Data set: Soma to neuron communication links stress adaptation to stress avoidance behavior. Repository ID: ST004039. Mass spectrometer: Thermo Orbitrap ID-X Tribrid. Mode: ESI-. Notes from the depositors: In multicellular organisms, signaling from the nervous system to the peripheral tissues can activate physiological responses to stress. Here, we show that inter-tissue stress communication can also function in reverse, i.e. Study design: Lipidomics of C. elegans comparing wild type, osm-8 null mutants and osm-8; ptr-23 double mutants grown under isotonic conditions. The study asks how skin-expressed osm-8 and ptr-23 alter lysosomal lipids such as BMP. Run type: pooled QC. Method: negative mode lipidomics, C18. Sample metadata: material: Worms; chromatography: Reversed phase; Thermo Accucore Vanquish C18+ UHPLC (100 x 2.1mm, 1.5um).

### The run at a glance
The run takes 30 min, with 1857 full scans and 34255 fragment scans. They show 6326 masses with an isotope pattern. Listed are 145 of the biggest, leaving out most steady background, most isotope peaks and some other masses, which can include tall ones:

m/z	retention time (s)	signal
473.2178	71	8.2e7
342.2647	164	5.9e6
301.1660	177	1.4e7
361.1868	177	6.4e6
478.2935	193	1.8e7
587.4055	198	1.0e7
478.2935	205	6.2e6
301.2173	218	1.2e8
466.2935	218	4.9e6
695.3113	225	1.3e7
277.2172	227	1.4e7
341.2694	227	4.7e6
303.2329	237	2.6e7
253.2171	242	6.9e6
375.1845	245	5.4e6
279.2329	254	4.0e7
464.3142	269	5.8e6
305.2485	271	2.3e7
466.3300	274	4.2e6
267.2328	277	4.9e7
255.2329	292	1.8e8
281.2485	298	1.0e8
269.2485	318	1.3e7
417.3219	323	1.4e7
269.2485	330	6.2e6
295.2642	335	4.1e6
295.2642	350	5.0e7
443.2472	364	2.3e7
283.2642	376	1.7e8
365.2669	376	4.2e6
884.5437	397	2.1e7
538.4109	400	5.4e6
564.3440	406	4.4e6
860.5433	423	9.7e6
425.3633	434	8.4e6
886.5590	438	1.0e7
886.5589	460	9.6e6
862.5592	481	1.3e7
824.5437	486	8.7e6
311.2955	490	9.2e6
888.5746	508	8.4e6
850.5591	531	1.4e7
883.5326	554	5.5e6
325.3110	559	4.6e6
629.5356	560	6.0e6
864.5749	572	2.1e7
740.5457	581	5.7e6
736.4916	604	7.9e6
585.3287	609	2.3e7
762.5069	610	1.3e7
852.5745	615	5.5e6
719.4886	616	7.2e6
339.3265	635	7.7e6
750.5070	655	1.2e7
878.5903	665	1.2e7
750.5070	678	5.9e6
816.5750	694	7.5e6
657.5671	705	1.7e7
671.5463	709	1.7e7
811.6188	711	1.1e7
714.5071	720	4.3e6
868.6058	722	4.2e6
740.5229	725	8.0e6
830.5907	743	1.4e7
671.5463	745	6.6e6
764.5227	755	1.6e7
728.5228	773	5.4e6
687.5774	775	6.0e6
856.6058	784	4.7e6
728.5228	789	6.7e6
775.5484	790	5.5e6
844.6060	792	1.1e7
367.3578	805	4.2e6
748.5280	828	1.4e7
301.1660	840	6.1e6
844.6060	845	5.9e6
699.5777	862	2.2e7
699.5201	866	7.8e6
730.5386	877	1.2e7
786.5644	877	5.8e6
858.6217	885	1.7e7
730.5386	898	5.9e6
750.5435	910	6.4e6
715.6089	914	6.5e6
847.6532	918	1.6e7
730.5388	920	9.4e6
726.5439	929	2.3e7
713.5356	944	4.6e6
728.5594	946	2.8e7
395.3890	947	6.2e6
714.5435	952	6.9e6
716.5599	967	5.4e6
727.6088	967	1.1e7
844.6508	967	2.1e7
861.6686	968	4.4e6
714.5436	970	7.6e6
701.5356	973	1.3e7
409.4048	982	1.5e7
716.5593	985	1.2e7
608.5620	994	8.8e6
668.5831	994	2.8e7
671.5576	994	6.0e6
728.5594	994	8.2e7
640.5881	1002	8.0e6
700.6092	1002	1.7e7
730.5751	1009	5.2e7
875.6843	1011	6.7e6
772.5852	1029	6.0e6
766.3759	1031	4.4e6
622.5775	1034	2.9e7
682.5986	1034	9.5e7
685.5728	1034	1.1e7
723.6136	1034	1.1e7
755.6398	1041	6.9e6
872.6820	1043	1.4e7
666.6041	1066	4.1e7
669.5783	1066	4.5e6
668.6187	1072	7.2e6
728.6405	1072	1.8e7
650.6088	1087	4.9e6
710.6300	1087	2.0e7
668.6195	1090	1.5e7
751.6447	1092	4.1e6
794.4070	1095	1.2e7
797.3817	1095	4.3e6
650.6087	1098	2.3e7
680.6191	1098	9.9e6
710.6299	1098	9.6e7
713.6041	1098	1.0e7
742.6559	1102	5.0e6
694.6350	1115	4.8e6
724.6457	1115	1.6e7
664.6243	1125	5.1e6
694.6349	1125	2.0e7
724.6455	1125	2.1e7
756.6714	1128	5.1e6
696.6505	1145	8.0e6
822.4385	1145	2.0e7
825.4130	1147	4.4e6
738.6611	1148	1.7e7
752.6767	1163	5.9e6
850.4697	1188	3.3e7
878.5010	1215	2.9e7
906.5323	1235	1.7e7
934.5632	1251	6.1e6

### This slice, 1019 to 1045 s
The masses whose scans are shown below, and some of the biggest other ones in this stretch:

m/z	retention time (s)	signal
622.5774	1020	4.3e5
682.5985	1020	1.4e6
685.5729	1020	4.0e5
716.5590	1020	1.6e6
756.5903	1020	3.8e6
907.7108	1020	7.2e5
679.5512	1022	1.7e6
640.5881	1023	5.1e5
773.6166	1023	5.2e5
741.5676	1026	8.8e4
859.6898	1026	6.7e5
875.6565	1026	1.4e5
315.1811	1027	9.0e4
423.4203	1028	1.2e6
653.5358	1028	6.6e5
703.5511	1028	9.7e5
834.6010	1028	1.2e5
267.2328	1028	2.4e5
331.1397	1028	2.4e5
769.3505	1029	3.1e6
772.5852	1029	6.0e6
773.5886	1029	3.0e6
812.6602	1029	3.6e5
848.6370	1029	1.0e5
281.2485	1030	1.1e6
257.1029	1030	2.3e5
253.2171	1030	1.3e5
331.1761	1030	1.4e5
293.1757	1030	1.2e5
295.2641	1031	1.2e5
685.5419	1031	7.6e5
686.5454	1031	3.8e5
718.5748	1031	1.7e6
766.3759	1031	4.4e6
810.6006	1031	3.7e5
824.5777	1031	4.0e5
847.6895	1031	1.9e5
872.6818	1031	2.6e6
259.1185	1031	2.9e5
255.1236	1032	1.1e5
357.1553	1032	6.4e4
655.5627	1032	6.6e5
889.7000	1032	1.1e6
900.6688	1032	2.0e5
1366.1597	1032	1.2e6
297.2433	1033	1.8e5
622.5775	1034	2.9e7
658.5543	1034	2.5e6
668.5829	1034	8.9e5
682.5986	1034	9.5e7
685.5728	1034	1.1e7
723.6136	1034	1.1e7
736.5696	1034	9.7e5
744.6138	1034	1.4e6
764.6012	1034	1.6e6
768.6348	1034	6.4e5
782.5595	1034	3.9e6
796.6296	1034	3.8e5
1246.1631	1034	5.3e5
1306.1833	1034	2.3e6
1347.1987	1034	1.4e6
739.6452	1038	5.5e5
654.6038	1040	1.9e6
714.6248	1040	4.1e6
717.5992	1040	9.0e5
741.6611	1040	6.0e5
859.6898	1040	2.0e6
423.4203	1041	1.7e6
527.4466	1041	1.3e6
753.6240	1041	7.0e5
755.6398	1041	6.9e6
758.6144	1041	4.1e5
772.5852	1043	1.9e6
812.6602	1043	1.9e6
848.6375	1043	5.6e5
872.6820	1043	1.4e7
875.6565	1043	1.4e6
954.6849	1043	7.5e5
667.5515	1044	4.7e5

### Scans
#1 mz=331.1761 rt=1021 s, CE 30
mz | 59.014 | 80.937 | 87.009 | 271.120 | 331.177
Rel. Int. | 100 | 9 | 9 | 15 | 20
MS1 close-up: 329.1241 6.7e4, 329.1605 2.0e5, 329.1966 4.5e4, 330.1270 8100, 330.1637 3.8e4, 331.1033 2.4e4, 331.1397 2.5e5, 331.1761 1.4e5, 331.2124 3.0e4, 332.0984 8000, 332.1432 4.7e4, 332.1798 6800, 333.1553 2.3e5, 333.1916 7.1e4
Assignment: Assigned ions: 271.120 C13H19O6-, 59.014 C2H3O2-. Ion formula C16H27O7-; adduct and structure open. (p = 0.98)

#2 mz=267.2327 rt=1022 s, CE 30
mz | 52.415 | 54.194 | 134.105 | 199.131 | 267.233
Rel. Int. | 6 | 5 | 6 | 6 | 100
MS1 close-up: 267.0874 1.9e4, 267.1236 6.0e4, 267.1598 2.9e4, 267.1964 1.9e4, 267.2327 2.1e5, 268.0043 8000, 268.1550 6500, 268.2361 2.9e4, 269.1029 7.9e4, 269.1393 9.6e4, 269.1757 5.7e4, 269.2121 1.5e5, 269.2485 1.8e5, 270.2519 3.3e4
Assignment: Ion formula C17H31O2-; adduct and structure open. Possibly formed in the source.

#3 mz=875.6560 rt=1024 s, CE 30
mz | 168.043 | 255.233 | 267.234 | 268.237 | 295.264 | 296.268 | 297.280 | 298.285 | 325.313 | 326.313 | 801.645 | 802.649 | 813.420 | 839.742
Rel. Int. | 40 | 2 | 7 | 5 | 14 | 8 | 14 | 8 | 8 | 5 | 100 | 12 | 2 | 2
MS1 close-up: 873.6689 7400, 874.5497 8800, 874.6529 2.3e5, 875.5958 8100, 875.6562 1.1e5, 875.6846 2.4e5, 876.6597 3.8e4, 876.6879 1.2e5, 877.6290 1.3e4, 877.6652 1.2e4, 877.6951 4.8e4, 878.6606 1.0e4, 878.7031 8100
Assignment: Ion formula C48H93NO10P-; adduct and structure open. The selected precursor is its M+1 isotope peak. The spectrum may be mixed.

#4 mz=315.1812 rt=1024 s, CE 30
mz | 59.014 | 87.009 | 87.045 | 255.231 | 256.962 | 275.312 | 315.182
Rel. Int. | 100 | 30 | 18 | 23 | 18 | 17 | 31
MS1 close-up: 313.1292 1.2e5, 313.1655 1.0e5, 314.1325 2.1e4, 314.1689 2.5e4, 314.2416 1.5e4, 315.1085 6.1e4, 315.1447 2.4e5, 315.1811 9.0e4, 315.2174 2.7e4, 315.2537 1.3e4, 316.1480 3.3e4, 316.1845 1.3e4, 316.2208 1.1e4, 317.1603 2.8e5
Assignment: Fragments: 87.009 C3H3O3-, 59.014 C2H3O2-. Ion formula probably C16H27O6-. (p = 0.66) The spectrum may be mixed.

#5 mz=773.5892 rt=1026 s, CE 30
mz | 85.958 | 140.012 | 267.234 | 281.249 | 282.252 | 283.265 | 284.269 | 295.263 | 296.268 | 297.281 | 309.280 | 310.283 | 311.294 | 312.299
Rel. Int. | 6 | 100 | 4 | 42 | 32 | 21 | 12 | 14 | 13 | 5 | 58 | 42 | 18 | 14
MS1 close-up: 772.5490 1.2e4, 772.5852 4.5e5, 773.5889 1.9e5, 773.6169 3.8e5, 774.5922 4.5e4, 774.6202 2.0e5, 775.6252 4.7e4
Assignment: Lipid PE 38:1 (C43H84NO8P, [M-H]-); chains and positions are not fixed. The selected precursor is its M+1 isotope peak. (p = 0.90) The spectrum may be mixed.

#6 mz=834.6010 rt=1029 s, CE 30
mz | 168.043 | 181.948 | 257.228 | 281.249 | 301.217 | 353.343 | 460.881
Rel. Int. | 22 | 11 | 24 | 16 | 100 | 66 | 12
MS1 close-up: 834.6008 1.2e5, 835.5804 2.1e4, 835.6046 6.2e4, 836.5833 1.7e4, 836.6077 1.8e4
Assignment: Assigned ions: 353.343 C23H45O2-, 301.217 C20H29O2-, 281.249 C18H33O2-, 257.228 C19H29-, 168.043 C4H11NO4P-. Ion C48H85NO8P-, likely [M-H]- of C48H86NO8P; structure open. (p = 0.99) Likely class: Glycerophospholipids.

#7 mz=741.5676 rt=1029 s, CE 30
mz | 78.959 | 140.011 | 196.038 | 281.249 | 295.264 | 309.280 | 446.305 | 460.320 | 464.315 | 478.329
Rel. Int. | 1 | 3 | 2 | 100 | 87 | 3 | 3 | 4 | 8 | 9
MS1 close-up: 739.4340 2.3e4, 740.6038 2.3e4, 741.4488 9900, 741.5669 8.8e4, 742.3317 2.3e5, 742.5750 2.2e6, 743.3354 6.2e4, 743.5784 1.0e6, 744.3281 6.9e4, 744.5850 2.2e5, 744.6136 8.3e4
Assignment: No confident match or formula. The spectrum may be mixed.

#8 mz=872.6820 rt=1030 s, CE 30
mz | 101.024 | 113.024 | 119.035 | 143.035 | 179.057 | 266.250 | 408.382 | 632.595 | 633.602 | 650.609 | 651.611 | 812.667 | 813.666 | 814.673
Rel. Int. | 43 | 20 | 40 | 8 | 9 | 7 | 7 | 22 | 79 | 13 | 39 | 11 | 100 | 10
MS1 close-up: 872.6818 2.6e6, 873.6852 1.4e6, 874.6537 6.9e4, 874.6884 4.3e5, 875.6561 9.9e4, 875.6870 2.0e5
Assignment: Fragments: 650.609 C41H80NO4-, 119.035 C4H7O4-, 113.024 C5H5O3-, 101.024 C4H5O3-. Ion formula probably C49H94NO11-.

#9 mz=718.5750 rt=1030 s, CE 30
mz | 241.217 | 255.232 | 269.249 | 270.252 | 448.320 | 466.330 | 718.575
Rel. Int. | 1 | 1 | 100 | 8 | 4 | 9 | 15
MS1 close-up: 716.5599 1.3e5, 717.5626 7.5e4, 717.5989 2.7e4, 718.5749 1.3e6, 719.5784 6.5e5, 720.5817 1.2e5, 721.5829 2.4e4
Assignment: Fragments: 466.330 C23H49NO6P-, 269.249 C17H33O2-. Ion formula C40H81NO7P-; adduct and structure open. (p = 0.97) Likely class: Glycerophospholipids.

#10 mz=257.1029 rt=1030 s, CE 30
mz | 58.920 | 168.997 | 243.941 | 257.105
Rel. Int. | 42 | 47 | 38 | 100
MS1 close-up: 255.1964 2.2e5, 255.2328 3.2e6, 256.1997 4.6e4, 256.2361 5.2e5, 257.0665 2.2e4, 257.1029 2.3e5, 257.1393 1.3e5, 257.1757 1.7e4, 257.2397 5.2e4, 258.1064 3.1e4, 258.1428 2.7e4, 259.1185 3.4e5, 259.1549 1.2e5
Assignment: Ion formula C12H17O6-; adduct and structure open. A better scan would help confirm this.

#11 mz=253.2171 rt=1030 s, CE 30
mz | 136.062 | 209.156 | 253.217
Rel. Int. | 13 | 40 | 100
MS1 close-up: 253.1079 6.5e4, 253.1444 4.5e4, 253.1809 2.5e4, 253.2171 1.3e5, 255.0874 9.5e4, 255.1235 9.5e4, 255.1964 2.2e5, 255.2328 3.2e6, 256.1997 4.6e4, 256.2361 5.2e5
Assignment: Ion formula C16H29O2-; adduct and structure open. A better scan would help confirm this. The spectrum may be mixed.

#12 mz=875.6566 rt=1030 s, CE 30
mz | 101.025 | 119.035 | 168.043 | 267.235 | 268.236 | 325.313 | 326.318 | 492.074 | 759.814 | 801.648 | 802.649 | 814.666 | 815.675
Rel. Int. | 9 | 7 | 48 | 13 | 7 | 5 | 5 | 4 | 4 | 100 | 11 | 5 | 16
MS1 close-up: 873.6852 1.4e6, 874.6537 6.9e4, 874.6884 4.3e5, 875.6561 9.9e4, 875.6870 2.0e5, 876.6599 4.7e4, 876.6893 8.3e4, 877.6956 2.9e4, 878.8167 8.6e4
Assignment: Ion formula probably C48H93NO10P-. The selected precursor is its M+1 isotope peak. The spectrum may be mixed.

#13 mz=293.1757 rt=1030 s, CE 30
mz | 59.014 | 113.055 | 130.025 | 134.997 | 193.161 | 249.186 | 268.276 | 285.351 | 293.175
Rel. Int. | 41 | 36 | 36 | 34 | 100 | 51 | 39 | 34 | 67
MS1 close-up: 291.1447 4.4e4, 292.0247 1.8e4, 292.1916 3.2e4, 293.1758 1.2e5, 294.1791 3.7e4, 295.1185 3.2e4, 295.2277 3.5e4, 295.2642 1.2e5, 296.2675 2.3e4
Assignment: Fragments: 249.186 C16H25O2-, 193.161 C13H21O-, 59.014 C2H3O2-. Ion C17H25O4-, likely [M-H]- of C17H26O4; structure open. (p = 0.74)

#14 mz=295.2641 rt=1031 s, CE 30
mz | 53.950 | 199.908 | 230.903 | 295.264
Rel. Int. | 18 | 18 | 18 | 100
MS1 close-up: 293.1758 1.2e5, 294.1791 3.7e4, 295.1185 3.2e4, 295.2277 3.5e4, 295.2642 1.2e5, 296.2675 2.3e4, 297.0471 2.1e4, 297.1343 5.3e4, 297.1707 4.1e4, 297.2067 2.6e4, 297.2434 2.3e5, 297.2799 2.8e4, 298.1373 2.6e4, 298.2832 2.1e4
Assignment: Ion formula C19H35O2-; adduct and structure open. Possibly formed in the source.

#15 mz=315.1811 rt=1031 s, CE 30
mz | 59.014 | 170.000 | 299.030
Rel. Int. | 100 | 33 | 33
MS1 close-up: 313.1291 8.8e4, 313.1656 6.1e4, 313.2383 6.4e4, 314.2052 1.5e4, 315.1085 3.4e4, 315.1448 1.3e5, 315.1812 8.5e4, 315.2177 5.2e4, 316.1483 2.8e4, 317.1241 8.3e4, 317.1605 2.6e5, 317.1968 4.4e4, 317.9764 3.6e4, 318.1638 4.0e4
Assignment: Ion formula probably C16H27O6-. (p = 0.82) The spectrum may be mixed.

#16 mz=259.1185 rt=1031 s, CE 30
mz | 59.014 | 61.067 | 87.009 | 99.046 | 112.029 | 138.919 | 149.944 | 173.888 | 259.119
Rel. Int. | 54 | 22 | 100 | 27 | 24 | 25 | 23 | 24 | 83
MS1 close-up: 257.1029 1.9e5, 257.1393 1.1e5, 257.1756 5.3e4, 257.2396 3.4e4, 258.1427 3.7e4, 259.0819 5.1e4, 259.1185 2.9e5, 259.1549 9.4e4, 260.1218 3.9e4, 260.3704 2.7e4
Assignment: Ion formula probably C12H19O6-. A better scan would help confirm this. (p = 0.88).
Chance of each structure for C12H20O6 [M-H]-: 8-[(2S,4S)-2,4-dihydroxy-3-oxooxolan-2-yl]octanoic acid, O=C(O)CCCCCCCC1(O)OCC(O)C1=O 0.14 | something else 0.86

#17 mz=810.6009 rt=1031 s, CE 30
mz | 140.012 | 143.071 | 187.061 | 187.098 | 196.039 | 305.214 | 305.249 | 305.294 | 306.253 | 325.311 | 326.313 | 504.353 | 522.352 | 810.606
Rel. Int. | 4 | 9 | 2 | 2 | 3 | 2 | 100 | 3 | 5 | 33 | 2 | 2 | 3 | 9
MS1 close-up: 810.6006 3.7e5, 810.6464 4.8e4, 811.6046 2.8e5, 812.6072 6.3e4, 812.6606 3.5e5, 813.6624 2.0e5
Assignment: Assigned ions: 325.311 C21H41O2-, 305.249 C20H33O2-, 143.071 C7H11O3-. Fragments are those of a phosphatidylethanolamine. Mass fits PE 20:3_21:0, C46H86NO8P, as [M-H]-. Chain lengths come from the fragments; sn-positions and double-bond positions are open.

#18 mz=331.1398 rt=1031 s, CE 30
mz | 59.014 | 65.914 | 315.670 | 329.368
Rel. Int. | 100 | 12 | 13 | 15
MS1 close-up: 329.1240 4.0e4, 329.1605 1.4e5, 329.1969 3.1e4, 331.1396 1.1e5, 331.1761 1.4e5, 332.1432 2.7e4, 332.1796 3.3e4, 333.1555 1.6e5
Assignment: Ion formula probably C15H23O8-. (p = 0.51) The spectrum may be mixed.

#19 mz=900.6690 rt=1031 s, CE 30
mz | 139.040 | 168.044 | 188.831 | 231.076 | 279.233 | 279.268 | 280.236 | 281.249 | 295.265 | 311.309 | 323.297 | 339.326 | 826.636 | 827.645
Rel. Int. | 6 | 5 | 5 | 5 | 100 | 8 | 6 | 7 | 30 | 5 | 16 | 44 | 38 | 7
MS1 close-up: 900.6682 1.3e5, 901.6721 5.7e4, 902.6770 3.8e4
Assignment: Assigned product ions: 339.326 C22H43O2-, 295.265 C19H35O2-, 281.249 C18H33O2-, 279.268 C19H35O-, 279.233 C18H31O2-, 139.040 C7H7O3-. PC 40:2, C48H92NO8P, [M+CH3COO]-; phosphatidylcholine by its class-specific fragments. Only the total of carbons and double bonds is known.

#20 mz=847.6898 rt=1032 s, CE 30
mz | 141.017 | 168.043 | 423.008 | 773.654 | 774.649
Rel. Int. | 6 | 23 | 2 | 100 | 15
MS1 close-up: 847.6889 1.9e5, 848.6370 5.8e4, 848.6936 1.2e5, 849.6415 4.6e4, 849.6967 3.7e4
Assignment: Lipid SM 40:0;O2 (C45H93N2O6P, [M+CH3COO]-); chains and positions are not fixed. (p = 0.98)

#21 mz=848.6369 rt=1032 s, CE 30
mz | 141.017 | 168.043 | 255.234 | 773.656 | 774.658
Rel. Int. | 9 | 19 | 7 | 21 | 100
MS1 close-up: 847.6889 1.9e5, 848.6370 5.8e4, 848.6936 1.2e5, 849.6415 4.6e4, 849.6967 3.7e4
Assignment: Fragments: 255.234 C16H31O2-, 168.043 C4H11NO4P-. Ion formula probably C46H91NO10P-. The spectrum may be mixed.

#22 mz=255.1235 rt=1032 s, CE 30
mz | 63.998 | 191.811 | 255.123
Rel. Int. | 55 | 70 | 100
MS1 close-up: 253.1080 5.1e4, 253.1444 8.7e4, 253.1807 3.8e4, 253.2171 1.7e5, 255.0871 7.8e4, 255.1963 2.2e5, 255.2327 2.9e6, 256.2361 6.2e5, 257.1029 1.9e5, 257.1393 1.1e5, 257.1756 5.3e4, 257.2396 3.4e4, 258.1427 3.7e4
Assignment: Ion formula C13H19O5-; adduct and structure open. A better scan would help confirm this. The spectrum may be mixed.

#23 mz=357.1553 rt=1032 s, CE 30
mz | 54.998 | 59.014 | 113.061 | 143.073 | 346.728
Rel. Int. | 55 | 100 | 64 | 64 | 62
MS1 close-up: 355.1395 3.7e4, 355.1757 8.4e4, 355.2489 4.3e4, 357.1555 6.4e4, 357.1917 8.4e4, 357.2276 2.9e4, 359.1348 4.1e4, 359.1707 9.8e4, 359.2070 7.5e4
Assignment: Ion formula C17H25O8-; adduct and structure open. A better scan would help confirm this. Some main peaks are unassigned, so the spectrum may be mixed. The spectrum may be mixed.

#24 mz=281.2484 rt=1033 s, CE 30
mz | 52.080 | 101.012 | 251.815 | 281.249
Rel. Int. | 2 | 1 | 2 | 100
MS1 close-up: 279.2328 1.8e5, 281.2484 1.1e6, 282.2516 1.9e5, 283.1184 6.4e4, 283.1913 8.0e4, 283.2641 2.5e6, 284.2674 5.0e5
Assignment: Ion formula probably C18H33O2-. A better scan would help confirm this.

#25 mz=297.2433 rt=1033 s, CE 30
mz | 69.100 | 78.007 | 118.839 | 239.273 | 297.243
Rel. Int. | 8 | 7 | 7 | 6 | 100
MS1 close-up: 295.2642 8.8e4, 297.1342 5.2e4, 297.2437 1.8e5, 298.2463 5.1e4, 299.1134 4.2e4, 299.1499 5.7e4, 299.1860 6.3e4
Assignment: Ion formula probably C18H33O3-. A better scan would help confirm this.

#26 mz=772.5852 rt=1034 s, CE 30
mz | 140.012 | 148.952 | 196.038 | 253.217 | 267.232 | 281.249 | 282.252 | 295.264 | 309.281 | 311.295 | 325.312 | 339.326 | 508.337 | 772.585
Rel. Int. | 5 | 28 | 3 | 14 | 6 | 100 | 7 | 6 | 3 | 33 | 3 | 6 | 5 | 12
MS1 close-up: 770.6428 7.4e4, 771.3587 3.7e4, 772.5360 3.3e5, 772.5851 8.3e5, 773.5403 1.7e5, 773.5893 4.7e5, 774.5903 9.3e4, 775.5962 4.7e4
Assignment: Assigned product ions: 339.326 C22H43O2-, 311.295 C20H39O2-, 281.249 C18H33O2-, 253.217 C16H29O2-. Level 3: PE 18:1_20:0 | C43H84NO8P | [M-H]-. Double-bond positions are not determined.

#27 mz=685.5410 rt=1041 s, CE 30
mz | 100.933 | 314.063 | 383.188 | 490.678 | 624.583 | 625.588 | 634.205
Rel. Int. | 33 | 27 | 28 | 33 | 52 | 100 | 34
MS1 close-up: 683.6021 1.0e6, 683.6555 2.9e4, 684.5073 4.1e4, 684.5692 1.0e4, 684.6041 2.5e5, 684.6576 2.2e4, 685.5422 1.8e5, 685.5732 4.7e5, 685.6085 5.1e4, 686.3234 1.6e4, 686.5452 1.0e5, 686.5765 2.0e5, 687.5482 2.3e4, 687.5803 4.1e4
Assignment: Likely inorganic or metal-containing ion. (p = 0.65) The spectrum may be mixed.

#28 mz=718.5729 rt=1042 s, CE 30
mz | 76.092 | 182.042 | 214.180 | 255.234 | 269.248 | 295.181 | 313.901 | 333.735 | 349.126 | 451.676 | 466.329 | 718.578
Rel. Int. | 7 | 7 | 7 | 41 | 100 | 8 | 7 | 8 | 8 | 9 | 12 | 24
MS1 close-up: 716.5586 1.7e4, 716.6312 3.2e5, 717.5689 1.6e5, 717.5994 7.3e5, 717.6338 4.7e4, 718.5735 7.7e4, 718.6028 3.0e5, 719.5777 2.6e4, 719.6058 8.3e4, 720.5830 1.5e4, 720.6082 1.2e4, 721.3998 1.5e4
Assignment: A weak lead: PE O-35:0, C40H82NO7P, [M-H]-. A better scan would help confirm this. (p = 0.66) The spectrum may be mixed.

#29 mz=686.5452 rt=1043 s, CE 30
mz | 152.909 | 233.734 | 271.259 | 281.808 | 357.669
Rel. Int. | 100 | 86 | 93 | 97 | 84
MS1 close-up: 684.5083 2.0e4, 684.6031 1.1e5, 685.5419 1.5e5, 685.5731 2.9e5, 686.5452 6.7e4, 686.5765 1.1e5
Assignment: Likely inorganic or metal-containing ion. (p = 0.65) The spectrum may be mixed.

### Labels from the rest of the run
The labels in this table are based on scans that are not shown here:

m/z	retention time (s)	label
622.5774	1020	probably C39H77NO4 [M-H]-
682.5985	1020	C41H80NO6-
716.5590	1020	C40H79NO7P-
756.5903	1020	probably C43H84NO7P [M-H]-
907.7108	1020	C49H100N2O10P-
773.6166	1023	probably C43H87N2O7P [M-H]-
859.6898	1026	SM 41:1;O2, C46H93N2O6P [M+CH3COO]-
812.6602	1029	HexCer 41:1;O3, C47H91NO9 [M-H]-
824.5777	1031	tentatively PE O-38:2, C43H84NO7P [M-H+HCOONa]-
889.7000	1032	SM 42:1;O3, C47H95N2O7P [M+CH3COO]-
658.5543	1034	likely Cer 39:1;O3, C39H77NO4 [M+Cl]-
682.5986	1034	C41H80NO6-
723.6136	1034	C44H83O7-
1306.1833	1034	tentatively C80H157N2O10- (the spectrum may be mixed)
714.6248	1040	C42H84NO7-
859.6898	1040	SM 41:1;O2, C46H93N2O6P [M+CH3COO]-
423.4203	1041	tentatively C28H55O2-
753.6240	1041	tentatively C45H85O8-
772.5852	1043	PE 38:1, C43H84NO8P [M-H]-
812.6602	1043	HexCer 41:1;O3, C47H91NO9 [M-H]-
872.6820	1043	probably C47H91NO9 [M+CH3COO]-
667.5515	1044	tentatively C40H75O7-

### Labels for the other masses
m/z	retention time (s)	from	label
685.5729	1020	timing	probably [M+NO3]- of the molecule that gives 622.5774 (C39H77NO4)
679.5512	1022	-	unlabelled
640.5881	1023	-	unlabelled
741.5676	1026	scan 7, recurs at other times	unlabelled (perhaps background, or a peak's tail)
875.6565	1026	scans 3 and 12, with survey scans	probably an isotope peak of 874.6528
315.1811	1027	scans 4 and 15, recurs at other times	tentatively C16H27O6- (the spectrum may be mixed) (perhaps background, or a peak's tail)
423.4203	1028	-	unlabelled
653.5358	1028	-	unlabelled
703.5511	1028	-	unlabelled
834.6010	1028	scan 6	probably C48H86NO8P [M-H]-
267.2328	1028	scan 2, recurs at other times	probably C17H31O2- (perhaps background, or a peak's tail)
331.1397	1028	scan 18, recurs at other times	tentatively C15H23O8- (the spectrum may be mixed) (perhaps background, or a peak's tail)
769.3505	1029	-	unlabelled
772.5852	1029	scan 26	PE 18:1_20:0, C43H84NO8P [M-H]-
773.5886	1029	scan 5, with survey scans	probably an isotope peak of 772.5852
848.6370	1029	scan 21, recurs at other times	tentatively C46H91NO10P- (the spectrum may be mixed) (perhaps background, or a peak's tail)
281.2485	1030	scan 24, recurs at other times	tentatively C18H33O2- (perhaps background, or a peak's tail)
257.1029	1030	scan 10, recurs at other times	probably C12H17O6- (perhaps background, or a peak's tail)
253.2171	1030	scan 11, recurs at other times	probably C16H29O2- (the spectrum may be mixed) (perhaps background, or a peak's tail)
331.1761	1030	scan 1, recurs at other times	C16H27O7- (perhaps background, or a peak's tail)
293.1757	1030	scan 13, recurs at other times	probably C17H26O4 [M-H]- (perhaps background, or a peak's tail)
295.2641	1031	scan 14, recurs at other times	probably C19H35O2- (perhaps background, or a peak's tail)
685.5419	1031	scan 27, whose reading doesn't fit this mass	unlabelled
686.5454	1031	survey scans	probably an isotope peak of 685.5419
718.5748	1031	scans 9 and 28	tentatively PE O-35:0, C40H82NO7P [M-H]- (the spectrum may be mixed)
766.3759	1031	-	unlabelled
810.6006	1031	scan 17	PE 20:3_21:0, C46H86NO8P [M-H]-
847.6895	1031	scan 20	SM 40:0;O2, C45H93N2O6P [M+CH3COO]-
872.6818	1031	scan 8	tentatively C49H94NO11-
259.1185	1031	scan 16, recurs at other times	tentatively C12H19O6- (perhaps background, or a peak's tail)
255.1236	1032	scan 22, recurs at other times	probably C13H19O5- (the spectrum may be mixed) (perhaps background, or a peak's tail)
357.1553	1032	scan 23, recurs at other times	probably C17H25O8- (the spectrum may be mixed) (perhaps background, or a peak's tail)
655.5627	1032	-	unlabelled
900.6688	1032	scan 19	PC 40:2, C48H92NO8P [M+CH3COO]-
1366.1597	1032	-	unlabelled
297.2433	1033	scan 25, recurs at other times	tentatively C18H33O3- (perhaps background, or a peak's tail)
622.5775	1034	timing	probably [M-H]- of the molecule that gives 658.5543 (likely Cer 39:1;O3)
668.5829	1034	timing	probably [M+HCOO]- of the molecule that gives 658.5543 (likely Cer 39:1;O3)
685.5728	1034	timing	probably [M+NO3]- of the molecule that gives 658.5543 (likely Cer 39:1;O3)
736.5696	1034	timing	probably [M+CF3COO]- of the molecule that gives 658.5543 (likely Cer 39:1;O3)
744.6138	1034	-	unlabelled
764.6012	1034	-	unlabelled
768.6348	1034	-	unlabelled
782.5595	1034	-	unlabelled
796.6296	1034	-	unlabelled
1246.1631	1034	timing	probably [2M-H]- of the molecule that gives 658.5543 (likely Cer 39:1;O3)
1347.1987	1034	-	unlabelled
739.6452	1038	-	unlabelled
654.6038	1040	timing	probably [M-H]- of the molecule that gives 714.6248 (C40H81NO5)
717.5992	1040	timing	probably [M+NO3]- of the molecule that gives 714.6248 (C40H81NO5)
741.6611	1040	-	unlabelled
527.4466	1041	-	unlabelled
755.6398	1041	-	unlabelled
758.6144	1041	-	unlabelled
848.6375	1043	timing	probably [M+Cl]- of the molecule that gives 812.6602 (HexCer 41:1;O3)
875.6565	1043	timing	probably [M+NO3]- of the molecule that gives 812.6602 (HexCer 41:1;O3)
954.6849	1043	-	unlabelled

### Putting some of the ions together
- At 1020 s, 2 masses probably come from one molecule, C39H77NO4: 622.5774 [M-H]- and 685.5729 [M+NO3]-.
- At 1034 s, 6 masses probably come from one molecule, likely Cer 39:1;O3 (C39H77NO4): 658.5543 [M+Cl]-, 622.5775 [M-H]-, 668.5829 [M+HCOO]-, 685.5728 [M+NO3]-, 736.5696 [M+CF3COO]- and 1246.1631 [2M-H]-.
- At 1040 s, 3 masses probably come from one molecule, C40H81NO5: 714.6248 [M+CH3COO]-, 654.6038 [M-H]- and 717.5992 [M+NO3]-.
- At 1043 s, 3 masses probably come from one molecule, HexCer 41:1;O3 (C47H91NO9): 812.6602 [M-H]-, 848.6375 [M+Cl]- and 875.6565 [M+NO3]-.